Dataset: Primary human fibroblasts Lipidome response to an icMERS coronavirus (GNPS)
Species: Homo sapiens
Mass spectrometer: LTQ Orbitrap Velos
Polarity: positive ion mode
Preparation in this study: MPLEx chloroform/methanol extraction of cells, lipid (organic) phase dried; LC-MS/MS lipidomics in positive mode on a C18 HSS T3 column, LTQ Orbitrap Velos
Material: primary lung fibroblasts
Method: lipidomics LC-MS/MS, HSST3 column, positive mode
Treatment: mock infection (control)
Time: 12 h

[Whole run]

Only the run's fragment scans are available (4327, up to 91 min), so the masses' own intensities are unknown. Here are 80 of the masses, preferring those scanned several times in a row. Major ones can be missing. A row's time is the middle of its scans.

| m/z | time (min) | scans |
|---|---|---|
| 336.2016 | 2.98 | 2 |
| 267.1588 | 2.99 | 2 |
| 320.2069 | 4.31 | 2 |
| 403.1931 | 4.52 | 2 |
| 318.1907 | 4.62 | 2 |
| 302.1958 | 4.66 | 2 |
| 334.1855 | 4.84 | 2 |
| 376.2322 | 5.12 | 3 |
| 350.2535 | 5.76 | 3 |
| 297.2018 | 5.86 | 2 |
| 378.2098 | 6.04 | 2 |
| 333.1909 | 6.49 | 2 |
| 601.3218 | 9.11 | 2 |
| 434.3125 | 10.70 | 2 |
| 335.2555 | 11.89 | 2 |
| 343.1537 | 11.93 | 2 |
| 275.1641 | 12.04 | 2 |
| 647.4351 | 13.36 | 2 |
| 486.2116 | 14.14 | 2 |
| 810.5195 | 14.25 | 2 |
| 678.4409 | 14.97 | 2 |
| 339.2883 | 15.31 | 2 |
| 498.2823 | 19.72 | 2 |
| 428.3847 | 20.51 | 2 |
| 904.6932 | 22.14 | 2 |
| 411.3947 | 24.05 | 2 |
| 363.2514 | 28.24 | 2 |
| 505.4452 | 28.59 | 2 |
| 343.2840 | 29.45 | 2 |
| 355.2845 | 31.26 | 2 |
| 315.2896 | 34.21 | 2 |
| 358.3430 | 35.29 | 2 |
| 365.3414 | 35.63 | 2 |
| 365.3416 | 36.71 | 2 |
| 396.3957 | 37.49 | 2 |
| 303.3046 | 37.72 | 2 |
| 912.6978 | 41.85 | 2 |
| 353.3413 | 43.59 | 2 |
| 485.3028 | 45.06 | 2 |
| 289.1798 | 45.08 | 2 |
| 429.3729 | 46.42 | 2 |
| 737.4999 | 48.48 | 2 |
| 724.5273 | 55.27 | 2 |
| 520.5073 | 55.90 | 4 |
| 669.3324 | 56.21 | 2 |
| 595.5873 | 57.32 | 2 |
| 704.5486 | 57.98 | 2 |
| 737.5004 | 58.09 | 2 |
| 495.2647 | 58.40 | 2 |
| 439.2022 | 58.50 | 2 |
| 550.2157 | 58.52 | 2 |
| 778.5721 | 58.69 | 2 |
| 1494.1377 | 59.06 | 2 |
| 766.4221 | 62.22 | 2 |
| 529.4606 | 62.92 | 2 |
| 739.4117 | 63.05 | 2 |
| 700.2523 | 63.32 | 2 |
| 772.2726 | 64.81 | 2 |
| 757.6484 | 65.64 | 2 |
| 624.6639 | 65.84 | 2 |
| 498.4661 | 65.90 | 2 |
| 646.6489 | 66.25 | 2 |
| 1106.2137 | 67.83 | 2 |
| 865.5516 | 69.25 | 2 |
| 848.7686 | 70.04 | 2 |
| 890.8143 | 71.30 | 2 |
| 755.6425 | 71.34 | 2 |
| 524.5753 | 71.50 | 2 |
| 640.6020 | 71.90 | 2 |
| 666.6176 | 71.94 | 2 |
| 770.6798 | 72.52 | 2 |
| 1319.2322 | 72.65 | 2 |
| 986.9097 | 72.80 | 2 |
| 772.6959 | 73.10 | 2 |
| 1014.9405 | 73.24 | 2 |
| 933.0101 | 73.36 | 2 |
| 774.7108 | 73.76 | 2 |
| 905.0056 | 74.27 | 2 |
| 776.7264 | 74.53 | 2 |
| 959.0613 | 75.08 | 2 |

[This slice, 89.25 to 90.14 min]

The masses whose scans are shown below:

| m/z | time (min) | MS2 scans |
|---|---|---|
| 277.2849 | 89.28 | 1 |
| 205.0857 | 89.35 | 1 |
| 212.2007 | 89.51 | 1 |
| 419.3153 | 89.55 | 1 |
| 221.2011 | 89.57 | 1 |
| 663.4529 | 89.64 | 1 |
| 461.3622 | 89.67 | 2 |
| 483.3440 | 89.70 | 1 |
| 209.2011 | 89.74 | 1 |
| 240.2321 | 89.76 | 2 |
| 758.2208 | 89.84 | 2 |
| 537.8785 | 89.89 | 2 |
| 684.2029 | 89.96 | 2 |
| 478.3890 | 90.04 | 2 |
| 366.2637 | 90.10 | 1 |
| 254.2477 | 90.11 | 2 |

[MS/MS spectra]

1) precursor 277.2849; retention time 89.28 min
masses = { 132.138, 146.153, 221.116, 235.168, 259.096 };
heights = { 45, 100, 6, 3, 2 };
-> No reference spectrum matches. Formula: undetermined. Low-mass fragments fit 146.153 C8H20NO+, 132.138 C7H18NO+.

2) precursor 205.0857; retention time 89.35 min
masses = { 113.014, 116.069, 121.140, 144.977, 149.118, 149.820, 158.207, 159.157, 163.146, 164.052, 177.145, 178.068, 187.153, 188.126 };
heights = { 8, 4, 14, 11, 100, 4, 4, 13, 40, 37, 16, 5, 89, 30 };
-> Tentative composition C12H13O3+. This scan alone may not settle the call. Much of the strong signal is not assigned to this ion.

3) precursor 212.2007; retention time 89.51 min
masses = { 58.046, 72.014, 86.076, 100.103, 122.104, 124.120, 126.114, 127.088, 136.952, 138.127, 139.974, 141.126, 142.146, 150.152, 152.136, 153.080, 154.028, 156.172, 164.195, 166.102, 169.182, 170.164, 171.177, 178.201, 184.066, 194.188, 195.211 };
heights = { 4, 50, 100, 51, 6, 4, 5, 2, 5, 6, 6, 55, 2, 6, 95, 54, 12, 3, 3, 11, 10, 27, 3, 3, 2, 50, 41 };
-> Tentative composition C13H26NO+. Much of the strong signal is not assigned to this ion.

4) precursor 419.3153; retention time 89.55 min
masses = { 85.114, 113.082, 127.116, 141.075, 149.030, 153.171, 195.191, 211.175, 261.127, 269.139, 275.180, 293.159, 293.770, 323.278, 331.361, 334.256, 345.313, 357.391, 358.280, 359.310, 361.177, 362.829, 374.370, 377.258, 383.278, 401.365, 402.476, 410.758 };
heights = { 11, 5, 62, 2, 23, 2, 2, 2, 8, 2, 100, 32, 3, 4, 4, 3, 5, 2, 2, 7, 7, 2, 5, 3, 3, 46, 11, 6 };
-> Tentative composition C26H43O4+. This scan alone may not settle the call. Much of the strong signal is not assigned to this ion.

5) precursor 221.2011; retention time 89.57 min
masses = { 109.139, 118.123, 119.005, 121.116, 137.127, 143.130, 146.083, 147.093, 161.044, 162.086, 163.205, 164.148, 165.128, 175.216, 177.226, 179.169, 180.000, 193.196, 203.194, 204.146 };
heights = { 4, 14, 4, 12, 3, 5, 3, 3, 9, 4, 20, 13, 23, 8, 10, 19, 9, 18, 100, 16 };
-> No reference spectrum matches. Formula: undetermined.

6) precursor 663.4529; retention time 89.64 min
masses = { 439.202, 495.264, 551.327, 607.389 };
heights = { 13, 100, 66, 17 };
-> [M+H]+ of C42H63O4P; probably Tris(2,4-di-tert-butylphenyl)phosphate, CC(C)(C)c1ccc(OP(=O)(Oc2ccc(C(C)(C)C)cc2C(C)(C)C)Oc2ccc(C(C)(C)C)cc2C(C)(C)C)c(C(C)(C)C)c1 or a near isomer. Likely class: Organic phosphoric acids and derivatives.
Peak assignments:
- m/z 439.202 C26H32O4P+
- m/z 495.264 C30H40O4P+
- m/z 551.327 C34H48O4P+
- m/z 607.389 C38H56O4P+ loss of C4H8
Ranked candidates for C42H63O4P [M+H]+:
- 0.49 Tris(2,4-di-tert-butylphenyl)phosphate, CC(C)(C)c1ccc(OP(=O)(Oc2ccc(C(C)(C)C)cc2C(C)(C)C)Oc2ccc(C(C)(C)C)cc2C(C)(C)C)c(C(C)(C)C)c1
- 0.04 tris(3,5-ditert-butylphenyl) phosphate, CC(C)(C)c1cc(OP(=O)(Oc2cc(C(C)(C)C)cc(C(C)(C)C)c2)Oc2cc(C(C)(C)C)cc(C(C)(C)C)c2)cc(C(C)(C)C)c1
- 0.47 not listed

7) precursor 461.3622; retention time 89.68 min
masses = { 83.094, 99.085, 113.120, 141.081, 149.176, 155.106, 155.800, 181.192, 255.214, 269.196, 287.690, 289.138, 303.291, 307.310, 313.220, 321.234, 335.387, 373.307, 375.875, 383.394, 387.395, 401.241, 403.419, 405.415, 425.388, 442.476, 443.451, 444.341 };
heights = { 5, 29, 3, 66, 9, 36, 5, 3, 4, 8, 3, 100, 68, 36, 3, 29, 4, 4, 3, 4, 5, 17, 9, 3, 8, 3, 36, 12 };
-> Tentative composition C29H49O4+. This scan alone may not settle the call. Much of the strong signal is not assigned to this ion.

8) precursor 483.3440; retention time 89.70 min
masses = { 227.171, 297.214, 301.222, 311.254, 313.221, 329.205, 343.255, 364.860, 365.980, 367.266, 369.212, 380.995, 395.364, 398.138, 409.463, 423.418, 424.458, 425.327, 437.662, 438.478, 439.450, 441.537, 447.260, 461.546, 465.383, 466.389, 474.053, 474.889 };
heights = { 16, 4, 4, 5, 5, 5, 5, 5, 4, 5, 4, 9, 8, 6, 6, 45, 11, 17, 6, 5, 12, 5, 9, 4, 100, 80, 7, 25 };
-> Tentative composition C29H48NaO4+. This ion alone may not settle the call.

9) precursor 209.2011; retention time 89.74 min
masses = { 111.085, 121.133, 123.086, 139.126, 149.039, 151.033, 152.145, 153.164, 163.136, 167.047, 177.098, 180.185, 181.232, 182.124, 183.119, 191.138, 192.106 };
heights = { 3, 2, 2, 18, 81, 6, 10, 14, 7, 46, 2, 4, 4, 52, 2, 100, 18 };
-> Composition C13H25N2+; not identified further. This scan alone may not settle the call. Much of the strong signal is not assigned to this ion.

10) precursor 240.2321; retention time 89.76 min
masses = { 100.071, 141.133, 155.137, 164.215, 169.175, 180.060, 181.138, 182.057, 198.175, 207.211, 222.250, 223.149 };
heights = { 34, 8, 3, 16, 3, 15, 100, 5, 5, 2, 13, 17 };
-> Tentative composition C15H30NO+. This scan alone may not settle the call. Much of the strong signal is not assigned to this ion.

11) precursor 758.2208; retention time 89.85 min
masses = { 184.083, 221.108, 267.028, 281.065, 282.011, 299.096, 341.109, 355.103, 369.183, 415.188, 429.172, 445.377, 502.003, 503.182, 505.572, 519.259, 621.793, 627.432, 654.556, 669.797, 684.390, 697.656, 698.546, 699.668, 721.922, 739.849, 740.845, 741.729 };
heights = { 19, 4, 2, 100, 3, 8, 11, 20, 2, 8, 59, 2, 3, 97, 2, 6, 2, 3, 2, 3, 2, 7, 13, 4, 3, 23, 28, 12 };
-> Likely siloxane background ion. This scan alone may not settle the call.

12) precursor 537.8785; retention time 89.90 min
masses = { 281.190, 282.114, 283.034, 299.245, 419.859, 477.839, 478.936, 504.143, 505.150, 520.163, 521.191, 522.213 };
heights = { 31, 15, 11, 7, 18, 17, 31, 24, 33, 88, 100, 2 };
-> Likely inorganic or metal-containing ion. This scan alone may not settle the call.

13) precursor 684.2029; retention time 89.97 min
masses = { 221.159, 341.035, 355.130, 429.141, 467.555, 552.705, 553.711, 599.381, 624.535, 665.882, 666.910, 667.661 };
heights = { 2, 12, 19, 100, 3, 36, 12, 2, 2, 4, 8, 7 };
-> Likely siloxane background ion. This scan alone may not settle the call.

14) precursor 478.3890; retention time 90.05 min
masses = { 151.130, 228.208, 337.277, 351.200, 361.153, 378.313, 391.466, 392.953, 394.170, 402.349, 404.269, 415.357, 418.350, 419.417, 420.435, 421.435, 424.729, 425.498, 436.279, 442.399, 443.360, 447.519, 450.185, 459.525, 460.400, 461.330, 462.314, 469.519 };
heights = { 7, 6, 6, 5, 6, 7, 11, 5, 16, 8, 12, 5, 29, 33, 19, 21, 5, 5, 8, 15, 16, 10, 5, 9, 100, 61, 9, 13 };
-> Tentative composition C29H52NO4+. This scan alone may not settle the call. Much of the strong signal is not assigned to this ion.

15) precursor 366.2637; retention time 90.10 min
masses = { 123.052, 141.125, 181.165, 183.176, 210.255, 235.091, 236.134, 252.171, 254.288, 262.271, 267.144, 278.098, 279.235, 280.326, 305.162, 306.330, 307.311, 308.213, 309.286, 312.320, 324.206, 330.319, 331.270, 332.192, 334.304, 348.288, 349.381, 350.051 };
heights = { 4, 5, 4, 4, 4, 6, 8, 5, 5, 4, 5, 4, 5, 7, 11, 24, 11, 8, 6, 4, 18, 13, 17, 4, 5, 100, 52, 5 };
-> Tentative composition C21H36NO4+. Much of the strong signal is not assigned to this ion.

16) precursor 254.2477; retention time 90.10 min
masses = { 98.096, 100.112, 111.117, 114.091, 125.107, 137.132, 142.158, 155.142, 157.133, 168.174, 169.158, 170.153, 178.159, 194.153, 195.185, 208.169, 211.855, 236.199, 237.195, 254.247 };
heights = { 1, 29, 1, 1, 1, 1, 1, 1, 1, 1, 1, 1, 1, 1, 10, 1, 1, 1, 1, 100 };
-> C16H32NO+; most likely C16H31NO as [M+H]+. No structure assigned.
Peak assignments:
- m/z 100.112 C6H14N+
- m/z 155.142 C10H19O+ loss of C6H13N
- m/z 254.247 precursor

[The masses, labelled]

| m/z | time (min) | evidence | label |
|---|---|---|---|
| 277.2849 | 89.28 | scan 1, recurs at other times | unlabelled (perhaps background, or a peak's tail) |
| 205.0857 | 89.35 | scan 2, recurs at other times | tentatively C12H13O3+ (the spectrum may be mixed) (perhaps background, or a peak's tail) |
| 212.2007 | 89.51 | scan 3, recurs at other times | tentatively C13H26NO+ (the spectrum may be mixed) (perhaps background, or a peak's tail) |
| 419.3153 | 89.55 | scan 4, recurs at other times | tentatively C26H43O4+ (the spectrum may be mixed) (perhaps background, or a peak's tail) |
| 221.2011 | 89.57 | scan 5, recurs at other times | unlabelled (perhaps background, or a peak's tail) |
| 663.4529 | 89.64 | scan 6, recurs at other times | likely Tris(2,4-di-tert-butylphenyl)phosphate or an isomer, C42H63O4P [M+H]+, usually a lab contaminant (perhaps background, or a peak's tail) |
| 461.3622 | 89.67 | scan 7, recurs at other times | tentatively C29H49O4+ (the spectrum may be mixed) (perhaps background, or a peak's tail) |
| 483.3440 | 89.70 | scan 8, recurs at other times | tentatively C29H48NaO4+ (perhaps background, or a peak's tail) |
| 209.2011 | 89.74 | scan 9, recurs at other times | probably C13H25N2+ (the spectrum may be mixed) (perhaps background, or a peak's tail) |
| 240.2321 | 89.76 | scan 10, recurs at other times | tentatively C15H30NO+ (the spectrum may be mixed) (perhaps background, or a peak's tail) |
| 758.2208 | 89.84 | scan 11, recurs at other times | probably a siloxane background ion (perhaps background, or a peak's tail) |
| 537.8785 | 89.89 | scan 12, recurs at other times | probably an inorganic or metal-containing ion (perhaps background, or a peak's tail) |
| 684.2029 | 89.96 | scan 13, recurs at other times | probably a siloxane background ion (perhaps background, or a peak's tail) |
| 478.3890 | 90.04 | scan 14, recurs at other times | tentatively C29H52NO4+ (the spectrum may be mixed) (perhaps background, or a peak's tail) |
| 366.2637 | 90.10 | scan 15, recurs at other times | tentatively C21H36NO4+ (the spectrum may be mixed) (perhaps background, or a peak's tail) |
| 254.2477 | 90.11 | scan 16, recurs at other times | probably C16H31NO [M+H]+ (perhaps background, or a peak's tail) |